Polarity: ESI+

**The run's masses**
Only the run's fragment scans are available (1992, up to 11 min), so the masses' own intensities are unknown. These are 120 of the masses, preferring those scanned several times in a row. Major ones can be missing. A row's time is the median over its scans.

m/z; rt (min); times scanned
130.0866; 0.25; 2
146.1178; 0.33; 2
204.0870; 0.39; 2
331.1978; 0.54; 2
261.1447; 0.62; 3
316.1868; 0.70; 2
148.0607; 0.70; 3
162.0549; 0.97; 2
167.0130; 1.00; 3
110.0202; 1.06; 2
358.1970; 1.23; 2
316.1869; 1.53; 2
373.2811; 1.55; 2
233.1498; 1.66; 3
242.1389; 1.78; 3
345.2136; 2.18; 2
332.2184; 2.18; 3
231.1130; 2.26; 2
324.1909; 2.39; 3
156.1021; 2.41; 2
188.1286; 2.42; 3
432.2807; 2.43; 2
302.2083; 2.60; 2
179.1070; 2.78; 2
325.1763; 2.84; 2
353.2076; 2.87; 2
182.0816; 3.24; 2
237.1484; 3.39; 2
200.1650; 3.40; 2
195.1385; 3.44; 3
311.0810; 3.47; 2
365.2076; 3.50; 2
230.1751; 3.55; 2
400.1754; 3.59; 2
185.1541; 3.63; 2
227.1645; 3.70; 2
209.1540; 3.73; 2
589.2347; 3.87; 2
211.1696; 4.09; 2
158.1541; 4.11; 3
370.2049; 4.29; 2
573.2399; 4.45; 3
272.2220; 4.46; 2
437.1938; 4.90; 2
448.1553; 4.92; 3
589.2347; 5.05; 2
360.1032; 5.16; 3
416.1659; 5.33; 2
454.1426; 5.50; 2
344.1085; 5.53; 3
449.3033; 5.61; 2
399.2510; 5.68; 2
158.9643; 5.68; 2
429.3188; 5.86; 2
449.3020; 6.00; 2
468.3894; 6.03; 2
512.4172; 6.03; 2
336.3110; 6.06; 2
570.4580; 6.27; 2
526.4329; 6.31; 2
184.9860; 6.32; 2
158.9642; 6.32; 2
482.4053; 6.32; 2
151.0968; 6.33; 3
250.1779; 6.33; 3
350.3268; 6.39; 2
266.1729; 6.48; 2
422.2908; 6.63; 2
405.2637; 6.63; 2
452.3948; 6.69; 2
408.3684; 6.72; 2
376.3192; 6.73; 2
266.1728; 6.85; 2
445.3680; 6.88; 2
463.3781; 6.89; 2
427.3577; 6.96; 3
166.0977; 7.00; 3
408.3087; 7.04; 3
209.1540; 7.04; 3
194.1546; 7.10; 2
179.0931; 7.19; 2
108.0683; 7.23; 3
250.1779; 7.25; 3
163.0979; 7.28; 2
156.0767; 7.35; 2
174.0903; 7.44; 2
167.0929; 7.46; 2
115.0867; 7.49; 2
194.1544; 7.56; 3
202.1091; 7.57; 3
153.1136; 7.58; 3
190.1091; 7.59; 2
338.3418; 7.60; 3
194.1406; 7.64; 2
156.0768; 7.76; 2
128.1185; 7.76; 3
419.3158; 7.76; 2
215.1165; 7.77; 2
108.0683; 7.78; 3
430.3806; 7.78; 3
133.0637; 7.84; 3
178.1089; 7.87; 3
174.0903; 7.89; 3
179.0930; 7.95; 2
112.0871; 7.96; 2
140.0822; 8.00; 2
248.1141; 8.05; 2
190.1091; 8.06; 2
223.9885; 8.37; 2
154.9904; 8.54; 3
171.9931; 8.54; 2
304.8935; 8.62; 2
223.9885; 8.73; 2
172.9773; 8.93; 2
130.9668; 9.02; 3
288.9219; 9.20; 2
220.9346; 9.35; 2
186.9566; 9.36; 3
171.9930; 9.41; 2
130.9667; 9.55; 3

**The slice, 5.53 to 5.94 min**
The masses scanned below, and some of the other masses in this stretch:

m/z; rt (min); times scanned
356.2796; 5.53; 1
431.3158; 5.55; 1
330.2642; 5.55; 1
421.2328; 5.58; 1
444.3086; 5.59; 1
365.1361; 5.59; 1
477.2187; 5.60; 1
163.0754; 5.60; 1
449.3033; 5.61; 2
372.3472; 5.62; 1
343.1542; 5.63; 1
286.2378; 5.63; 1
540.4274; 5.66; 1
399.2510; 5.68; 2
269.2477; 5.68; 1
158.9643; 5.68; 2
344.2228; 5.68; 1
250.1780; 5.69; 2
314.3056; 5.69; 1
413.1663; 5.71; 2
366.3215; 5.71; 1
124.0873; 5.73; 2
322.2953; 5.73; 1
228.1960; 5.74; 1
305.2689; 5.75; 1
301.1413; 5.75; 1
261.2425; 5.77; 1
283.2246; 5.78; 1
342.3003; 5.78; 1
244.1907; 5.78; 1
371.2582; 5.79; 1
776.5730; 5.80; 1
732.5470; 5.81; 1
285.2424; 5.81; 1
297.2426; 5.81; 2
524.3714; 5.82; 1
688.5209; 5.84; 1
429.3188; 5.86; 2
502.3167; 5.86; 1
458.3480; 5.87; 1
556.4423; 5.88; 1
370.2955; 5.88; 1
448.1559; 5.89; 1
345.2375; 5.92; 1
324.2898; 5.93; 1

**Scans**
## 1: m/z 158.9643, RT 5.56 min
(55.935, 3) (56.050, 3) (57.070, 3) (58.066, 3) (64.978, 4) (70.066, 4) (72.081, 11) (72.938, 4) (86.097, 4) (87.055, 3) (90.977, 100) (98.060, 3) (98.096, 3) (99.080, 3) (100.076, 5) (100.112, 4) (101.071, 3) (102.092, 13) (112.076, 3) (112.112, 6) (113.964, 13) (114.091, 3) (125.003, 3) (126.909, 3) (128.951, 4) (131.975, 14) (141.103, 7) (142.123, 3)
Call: Likely salt cluster ion. A better scan would help confirm this.

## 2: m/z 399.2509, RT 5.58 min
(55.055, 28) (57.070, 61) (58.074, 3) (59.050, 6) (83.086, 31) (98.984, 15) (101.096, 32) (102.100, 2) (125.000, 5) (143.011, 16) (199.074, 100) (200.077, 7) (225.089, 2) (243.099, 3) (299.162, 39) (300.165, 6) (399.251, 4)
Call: [M+H]+ of C18H39O7P: Tri(butoxyethyl)phosphate, CCCCOCCOP(=O)(OCCOCCCC)OCCOCCCC. Class: Organic phosphoric acids and derivatives.
Candidates for C18H39O7P [M+H]+, with the chance of each: Tri(butoxyethyl)phosphate, CCCCOCCOP(=O)(OCCOCCCC)OCCOCCCC: 0.97; none of these: 0.03
Annotated peaks: 399.251 = C18H40O7P+ (precursor); 299.162 = C12H28O6P+ (*OP(=O)(OCCOCCCC)OCCOCCCC); 199.074 = C6H16O5P+; 143.011 = C2H8O5P+; 125.000 = C2H6O4P+; 101.096 = C6H13O+ (*CCOCCCC); 98.984 = H4O4P+; 83.086 = C6H11+; 59.050 = C3H7O+; 57.070 = C4H9+ (*CCCC); 55.055 = C4H7+

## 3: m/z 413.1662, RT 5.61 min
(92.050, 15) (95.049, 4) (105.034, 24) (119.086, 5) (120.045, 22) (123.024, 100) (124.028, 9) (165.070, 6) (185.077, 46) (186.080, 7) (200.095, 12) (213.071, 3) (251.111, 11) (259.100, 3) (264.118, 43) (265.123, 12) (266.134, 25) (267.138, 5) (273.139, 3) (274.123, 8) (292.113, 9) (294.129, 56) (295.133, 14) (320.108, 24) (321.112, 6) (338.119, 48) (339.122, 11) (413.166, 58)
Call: Small ions: 92.050 C6H6N+. Tentative formulas, best first: C26H22FN2O2+, score 0.09.

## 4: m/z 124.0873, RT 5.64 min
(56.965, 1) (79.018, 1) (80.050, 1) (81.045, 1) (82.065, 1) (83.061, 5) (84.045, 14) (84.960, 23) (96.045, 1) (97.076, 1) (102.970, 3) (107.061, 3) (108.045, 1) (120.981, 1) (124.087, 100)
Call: Ion formula probably C6H10N3+. The call may need more than this one scan.

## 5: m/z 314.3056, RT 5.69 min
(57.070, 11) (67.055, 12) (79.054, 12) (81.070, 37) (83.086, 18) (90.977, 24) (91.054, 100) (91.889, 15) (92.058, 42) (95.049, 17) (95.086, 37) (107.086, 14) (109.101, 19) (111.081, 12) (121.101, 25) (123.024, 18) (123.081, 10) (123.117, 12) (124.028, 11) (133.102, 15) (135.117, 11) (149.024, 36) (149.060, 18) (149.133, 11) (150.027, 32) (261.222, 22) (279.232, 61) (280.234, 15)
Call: Ion formula probably C19H40NO2+.
Annotated peaks: 149.133 = C11H17+; 135.117 = C10H15+; 133.102 = C10H13+; 123.117 = C9H15+; 123.081 = C8H11O+; 121.101 = C9H13+; 111.081 = C7H11O+; 109.101 = C8H13+; 107.086 = C8H11+; 95.086 = C7H11+; 95.049 = C6H7O+; 91.054 = C7H7+; 83.086 = C6H11+; 81.070 = C6H9+; 79.054 = C6H7+; 67.055 = C5H7+; 57.070 = C4H9+

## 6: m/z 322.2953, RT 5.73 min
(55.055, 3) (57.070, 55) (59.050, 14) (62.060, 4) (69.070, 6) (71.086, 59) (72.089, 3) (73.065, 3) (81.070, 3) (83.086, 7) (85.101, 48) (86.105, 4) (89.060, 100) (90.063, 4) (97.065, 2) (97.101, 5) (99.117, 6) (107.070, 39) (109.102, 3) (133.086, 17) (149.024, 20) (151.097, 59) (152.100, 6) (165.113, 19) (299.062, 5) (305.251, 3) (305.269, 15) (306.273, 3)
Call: Tentatively 2-[2-(2-undecoxyethoxy)ethoxy]ethanol, CCCCCCCCCCCOCCOCCOCCO or a related isomer (C17H36O4, [M+NH4]+). Class: Organooxygen compounds.
Annotated peaks: 305.269 = C17H37O4+ loss of NH3; 165.113 = C7H17O4+; 151.097 = C6H15O4+; 107.070 = C4H11O3+; 99.117 = C7H15+; 97.101 = C7H13+; 85.101 = C6H13+; 83.086 = C6H11+; 71.086 = C5H11+; 69.070 = C5H9+; 59.050 = C3H7O+; 57.070 = C4H9+

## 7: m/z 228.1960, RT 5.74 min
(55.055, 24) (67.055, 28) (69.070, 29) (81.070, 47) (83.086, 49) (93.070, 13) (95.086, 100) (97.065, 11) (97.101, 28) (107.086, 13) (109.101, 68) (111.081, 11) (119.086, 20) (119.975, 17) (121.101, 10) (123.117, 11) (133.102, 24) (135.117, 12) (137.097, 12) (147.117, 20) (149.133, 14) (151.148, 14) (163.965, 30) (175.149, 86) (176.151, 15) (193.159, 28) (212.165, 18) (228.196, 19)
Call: The ion is C13H26NO2+. Class: Fatty Acyls.
Annotated peaks: 228.196 = C13H26NO2+ (precursor); 212.165 = C12H22NO2+ loss of CH4; 193.159 = C13H21O+ loss of H2O + NH3; 175.149 = C13H19+ loss of 2 H2O + NH3; 151.148 = C11H19+ loss of C2H7NO2; 149.133 = C11H17+; 147.117 = C11H15+; 135.117 = C10H15+; 133.102 = C10H13+; 123.117 = C9H15+; 121.101 = C9H13+; 119.086 = C9H11+; 111.081 = C7H11O+; 109.101 = C8H13+; 107.086 = C8H11+; 97.101 = C7H13+; 97.065 = C6H9O+; 95.086 = C7H11+; 93.070 = C7H9+; 83.086 = C6H11+; 81.070 = C6H9+; 69.070 = C5H9+; 67.055 = C5H7+; 55.055 = C4H7+

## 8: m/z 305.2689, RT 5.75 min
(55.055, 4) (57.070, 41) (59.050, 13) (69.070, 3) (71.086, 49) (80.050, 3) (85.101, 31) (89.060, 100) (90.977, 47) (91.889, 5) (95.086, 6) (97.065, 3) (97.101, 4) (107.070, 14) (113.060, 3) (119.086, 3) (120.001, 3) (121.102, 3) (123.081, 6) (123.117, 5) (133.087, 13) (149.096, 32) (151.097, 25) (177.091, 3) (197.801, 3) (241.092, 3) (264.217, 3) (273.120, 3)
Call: Comes out with scan 6, and the two masses fit one molecule, C17H36O4, as [M+NH4]+ there and [M+H]+ here. Tentatively 2-[2-(2-undecoxyethoxy)ethoxy]ethanol, CCCCCCCCCCCOCCOCCOCCO or a related isomer (C17H36O4, [M+H]+). Class: Organooxygen compounds.
Annotated peaks: 151.097 = C6H15O4+; 123.117 = C9H15+; 123.081 = C8H11O+; 107.070 = C4H11O3+; 95.086 = C7H11+; 85.101 = C6H13+; 71.086 = C5H11+; 59.050 = C3H7O+; 57.070 = C4H9+

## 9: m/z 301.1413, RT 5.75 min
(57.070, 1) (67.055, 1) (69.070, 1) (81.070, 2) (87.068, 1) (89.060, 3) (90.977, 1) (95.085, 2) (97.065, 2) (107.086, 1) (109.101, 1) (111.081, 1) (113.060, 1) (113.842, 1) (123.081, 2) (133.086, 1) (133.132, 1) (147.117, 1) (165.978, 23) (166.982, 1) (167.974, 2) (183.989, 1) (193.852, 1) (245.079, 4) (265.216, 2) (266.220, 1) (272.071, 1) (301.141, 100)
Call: Ion formula probably C16H22NaO4+. A better scan would help confirm this.

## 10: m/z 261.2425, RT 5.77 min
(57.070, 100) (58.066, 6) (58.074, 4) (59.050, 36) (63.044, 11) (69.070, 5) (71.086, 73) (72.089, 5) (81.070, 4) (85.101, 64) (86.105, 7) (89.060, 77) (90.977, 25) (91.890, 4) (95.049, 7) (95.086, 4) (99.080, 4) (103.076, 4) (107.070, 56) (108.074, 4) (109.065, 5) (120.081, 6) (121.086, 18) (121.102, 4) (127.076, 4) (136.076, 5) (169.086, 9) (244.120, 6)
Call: Likely 2-(2-undecoxyethoxy)ethanol, CCCCCCCCCCCOCCOCCO or a close isomer (C15H32O3, [M+H]+). Class: Organooxygen compounds.
Annotated peaks: 121.102 = C9H13+; 121.086 = C5H13O3+; 107.070 = C4H11O3+; 85.101 = C6H13+; 81.070 = C6H9+; 71.086 = C5H11+; 69.070 = C5H9+; 63.044 = C2H7O2+; 59.050 = C3H7O+; 57.070 = C4H9+

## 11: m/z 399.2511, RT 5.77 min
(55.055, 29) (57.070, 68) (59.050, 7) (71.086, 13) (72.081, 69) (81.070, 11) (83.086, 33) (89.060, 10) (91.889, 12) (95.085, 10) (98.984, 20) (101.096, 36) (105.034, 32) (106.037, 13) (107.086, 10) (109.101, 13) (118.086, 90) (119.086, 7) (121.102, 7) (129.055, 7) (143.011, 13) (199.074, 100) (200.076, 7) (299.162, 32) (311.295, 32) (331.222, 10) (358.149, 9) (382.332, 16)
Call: [M+H]+ of C18H39O7P; best candidate, uncertain: Tri(butoxyethyl)phosphate, CCCCOCCOP(=O)(OCCOCCCC)OCCOCCCC. Class: Organic phosphoric acids and derivatives.
Candidates for C18H39O7P [M+H]+, with the chance of each: Tri(butoxyethyl)phosphate, CCCCOCCOP(=O)(OCCOCCCC)OCCOCCCC: 0.58; none of these: 0.42
Annotated peaks: 299.162 = C12H28O6P+; 199.074 = C6H16O5P+; 143.011 = C2H8O5P+; 129.055 = C6H9O3+; 121.102 = C9H13+; 119.086 = C9H11+; 109.101 = C8H13+; 107.086 = C8H11+; 105.034 = C7H5O+; 101.096 = C6H13O+; 98.984 = H4O4P+; 95.085 = C7H11+; 89.060 = C4H9O2+; 83.086 = C6H11+; 81.070 = C6H9+; 71.086 = C5H11+; 59.050 = C3H7O+; 57.070 = C4H9+; 55.055 = C4H7+

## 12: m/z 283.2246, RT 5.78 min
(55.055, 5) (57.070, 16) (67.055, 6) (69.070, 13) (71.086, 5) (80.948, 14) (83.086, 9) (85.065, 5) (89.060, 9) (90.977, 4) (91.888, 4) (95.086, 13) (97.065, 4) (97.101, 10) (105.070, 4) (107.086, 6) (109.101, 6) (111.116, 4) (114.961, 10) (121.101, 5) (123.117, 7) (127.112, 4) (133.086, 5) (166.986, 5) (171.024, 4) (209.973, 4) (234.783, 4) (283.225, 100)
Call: Appears at about the same time as scan 10, and together they fit one molecule, C15H32O3, as [M+H]+ there and [M+Na]+ here. Going by this scan only: Likely inorganic or metal-containing ion. A better scan would help confirm this.

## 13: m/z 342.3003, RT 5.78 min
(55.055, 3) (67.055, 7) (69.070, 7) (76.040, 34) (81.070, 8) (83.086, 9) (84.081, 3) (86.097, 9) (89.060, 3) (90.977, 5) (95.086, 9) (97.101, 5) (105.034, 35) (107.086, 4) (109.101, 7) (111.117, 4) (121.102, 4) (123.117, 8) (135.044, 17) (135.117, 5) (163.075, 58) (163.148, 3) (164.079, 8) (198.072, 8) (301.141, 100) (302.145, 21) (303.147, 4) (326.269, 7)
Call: The ion is C20H40NO3+.

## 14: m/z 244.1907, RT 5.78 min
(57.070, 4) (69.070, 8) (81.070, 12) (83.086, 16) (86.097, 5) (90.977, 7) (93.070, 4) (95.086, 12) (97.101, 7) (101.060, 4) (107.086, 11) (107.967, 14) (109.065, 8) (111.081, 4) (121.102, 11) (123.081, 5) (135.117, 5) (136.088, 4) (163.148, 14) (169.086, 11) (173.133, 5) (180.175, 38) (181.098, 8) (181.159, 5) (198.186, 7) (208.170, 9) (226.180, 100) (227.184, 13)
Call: Likely formula C13H25NO3 ([M+H]+, ion C13H26NO3+). Class: Fatty Acyls.
Candidates for C13H25NO3 [M+H]+, with the chance of each: 13-amino-13-oxotridecanoic acid, NC(=O)CCCCCCCCCCCC(=O)O (in silico): 0.21; none of these: 0.79
Annotated peaks: 226.180 = C13H24NO2+ loss of H2O; 208.170 = C13H22NO+ loss of 2 H2O; 198.186 = C12H24NO+ loss of CH2O2; 181.159 = C12H21O+ loss of CH5NO2; 180.175 = C12H22N+ loss of CH2O2 + H2O; 173.133 = C13H17+; 163.148 = C12H19+; 135.117 = C10H15+; 123.081 = C8H11O+; 121.102 = C9H13+; 109.065 = C7H9O+; 107.086 = C8H11+; 97.101 = C7H13+; 95.086 = C7H11+; 93.070 = C7H9+; 86.097 = C5H12N+; 83.086 = C6H11+; 81.070 = C6H9+; 69.070 = C5H9+; 57.070 = C4H9+

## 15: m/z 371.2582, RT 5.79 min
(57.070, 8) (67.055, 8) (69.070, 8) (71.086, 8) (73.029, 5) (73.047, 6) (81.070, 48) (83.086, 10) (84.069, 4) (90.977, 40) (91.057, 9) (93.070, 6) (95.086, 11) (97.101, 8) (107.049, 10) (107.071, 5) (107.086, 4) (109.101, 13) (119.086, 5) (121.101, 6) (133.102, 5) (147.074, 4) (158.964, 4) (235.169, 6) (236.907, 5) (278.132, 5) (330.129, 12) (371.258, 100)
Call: Ion formula probably C24H35O3+.
Annotated peaks: 371.258 = C24H35O3+ (precursor); 235.169 = C15H23O2+; 133.102 = C10H13+; 121.101 = C9H13+; 119.086 = C9H11+; 109.101 = C8H13+; 107.086 = C8H11+; 107.071 = C4H11O3+; 107.049 = C7H7O+; 97.101 = C7H13+; 95.086 = C7H11+; 93.070 = C7H9+; 83.086 = C6H11+; 81.070 = C6H9+; 73.029 = C3H5O2+; 71.086 = C5H11+; 69.070 = C5H9+; 67.055 = C5H7+; 57.070 = C4H9+

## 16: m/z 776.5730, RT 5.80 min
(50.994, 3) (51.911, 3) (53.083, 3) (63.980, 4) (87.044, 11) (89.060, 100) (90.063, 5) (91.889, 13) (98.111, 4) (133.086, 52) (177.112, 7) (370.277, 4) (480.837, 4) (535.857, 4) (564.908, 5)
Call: Ion formula probably C38H82NO14+. Class: Organooxygen compounds.
Candidates for C38H78O14 [M+NH4]+, with the chance of each: CCCCCCCCCCCCOCCOCCOCCOCCOCCOCCOCCOCCOCCOCCOCCOCCOCCO: 0.42; none of these: 0.58
Annotated peaks: 177.112 = C8H17O4+; 133.086 = C6H13O3+; 89.060 = C4H9O2+; 87.044 = C4H7O2+

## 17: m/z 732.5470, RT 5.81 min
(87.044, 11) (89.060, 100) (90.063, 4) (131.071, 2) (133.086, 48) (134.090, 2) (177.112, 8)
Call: Tentatively CCCCCCCCCCCCOCCOCCOCCOCCOCCOCCOCCOCCOCCOCCOCCOCCO or a related isomer (C36H74O13, [M+NH4]+).
Annotated peaks: 177.112 = C8H17O4+; 133.086 = C6H13O3+; 89.060 = C4H9O2+; 87.044 = C4H7O2+

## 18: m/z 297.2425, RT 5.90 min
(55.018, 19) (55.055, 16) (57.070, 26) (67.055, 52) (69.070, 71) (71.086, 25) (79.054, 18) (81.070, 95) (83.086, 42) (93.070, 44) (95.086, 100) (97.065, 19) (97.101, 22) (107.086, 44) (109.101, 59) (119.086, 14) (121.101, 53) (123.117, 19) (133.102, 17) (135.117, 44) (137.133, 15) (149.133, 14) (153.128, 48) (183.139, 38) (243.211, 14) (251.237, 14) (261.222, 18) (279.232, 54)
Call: A weak lead: FA 18:1;O2, C18H34O4, [M+H-H2O]+.
Annotated peaks: 279.232 = C18H31O2+ loss of H2O; 261.222 = C18H29O+ loss of 2 H2O; 251.237 = C17H31O+ loss of CH2O2; 243.211 = C18H27+ loss of 3 H2O; 183.139 = C11H19O2+; 153.128 = C10H17O+; 149.133 = C11H17+; 137.133 = C10H17+; 135.117 = C10H15+; 133.102 = C10H13+; 123.117 = C9H15+; 121.101 = C9H13+; 119.086 = C9H11+; 109.101 = C8H13+; 107.086 = C8H11+; 97.101 = C7H13+; 97.065 = C6H9O+; 95.086 = C7H11+; 93.070 = C7H9+; 83.086 = C6H11+; 81.070 = C6H9+; 79.054 = C6H7+; 71.086 = C5H11+; 69.070 = C5H9+; 67.055 = C5H7+; 57.070 = C4H9+; 55.055 = C4H7+; 55.018 = C3H3O+

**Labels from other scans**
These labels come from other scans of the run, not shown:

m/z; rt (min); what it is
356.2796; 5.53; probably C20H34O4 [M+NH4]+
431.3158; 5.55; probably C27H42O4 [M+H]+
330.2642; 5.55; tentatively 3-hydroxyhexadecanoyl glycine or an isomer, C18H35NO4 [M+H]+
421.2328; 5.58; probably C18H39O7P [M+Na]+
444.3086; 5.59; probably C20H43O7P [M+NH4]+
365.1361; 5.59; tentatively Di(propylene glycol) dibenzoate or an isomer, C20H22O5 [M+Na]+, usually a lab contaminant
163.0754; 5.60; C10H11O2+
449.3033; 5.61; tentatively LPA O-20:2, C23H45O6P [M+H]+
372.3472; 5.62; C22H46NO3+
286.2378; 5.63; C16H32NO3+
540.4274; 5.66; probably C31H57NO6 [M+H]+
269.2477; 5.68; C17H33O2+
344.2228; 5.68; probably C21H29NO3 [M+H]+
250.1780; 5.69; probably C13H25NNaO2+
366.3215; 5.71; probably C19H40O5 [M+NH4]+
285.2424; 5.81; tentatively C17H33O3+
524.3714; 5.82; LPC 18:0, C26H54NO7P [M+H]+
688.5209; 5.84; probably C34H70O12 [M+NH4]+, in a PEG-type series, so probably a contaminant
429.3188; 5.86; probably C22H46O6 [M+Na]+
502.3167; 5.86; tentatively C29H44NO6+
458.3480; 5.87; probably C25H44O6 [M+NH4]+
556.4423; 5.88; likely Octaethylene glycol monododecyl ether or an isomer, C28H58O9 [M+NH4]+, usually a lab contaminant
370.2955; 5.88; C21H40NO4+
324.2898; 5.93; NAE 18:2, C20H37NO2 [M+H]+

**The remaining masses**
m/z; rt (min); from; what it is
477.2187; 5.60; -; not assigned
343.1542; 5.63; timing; probably [M+H]+ of the molecule that gives 365.1361 (tentatively Di(propylene glycol) dibenzoate or an isomer), usually a lab contaminant
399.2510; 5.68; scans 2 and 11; Tri(butoxyethyl)phosphate, C18H39O7P [M+H]+, usually a lab contaminant
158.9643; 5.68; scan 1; probably a salt cluster ion
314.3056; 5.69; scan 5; tentatively C19H40NO2+
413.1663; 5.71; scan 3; not assigned
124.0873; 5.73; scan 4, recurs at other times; tentatively C6H10N3+ (perhaps background, or a peak's tail)
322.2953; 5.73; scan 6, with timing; probably [M+NH4]+ of the molecule that gives 305.2689 (tentatively 2-[2-(2-undecoxyethoxy)ethoxy]ethanol or an isomer), usually a lab contaminant
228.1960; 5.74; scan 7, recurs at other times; C13H26NO2+ (perhaps background, or a peak's tail)
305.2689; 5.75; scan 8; tentatively 2-[2-(2-undecoxyethoxy)ethoxy]ethanol or an isomer, C17H36O4 [M+H]+, usually a lab contaminant
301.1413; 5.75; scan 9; tentatively C16H22NaO4+
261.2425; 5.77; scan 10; likely 2-(2-undecoxyethoxy)ethanol or an isomer, C15H32O3 [M+H]+, usually a lab contaminant
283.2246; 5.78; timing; probably [M+Na]+ of the molecule that gives 261.2425 (likely 2-(2-undecoxyethoxy)ethanol or an isomer), usually a lab contaminant
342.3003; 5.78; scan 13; probably C20H40NO3+
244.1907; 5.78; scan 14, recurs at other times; probably C13H25NO3 [M+H]+ (perhaps background, or a peak's tail)
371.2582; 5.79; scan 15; tentatively C24H35O3+
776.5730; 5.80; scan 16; tentatively C38H82NO14+, in a PEG-type series, so probably a contaminant
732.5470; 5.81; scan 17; tentatively CCCCCCCCCCCCOCCOCCOCCOCCOCCOCCOCCOCCOCCOCCOCCOCCO or an isomer, C36H74O13 [M+NH4]+, usually a lab contaminant
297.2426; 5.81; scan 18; tentatively FA 18:1;O2, C18H34O4 [M+H-H2O]+
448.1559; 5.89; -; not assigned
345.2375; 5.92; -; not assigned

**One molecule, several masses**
- At 5.59 min, 2 masses probably come from one molecule, tentatively Di(propylene glycol) dibenzoate or an isomer (C20H22O5), usually a lab contaminant: 365.1361 [M+Na]+ and 343.1542 [M+H]+.
- At 5.75 min, 2 masses probably come from one molecule, tentatively 2-[2-(2-undecoxyethoxy)ethoxy]ethanol or an isomer (C17H36O4), usually a lab contaminant: 305.2689 [M+H]+ and 322.2953 [M+NH4]+.
- At 5.77 min, 2 masses probably come from one molecule, likely 2-(2-undecoxyethoxy)ethanol or an isomer (C15H32O3), usually a lab contaminant: 261.2425 [M+H]+ and 283.2246 [M+Na]+.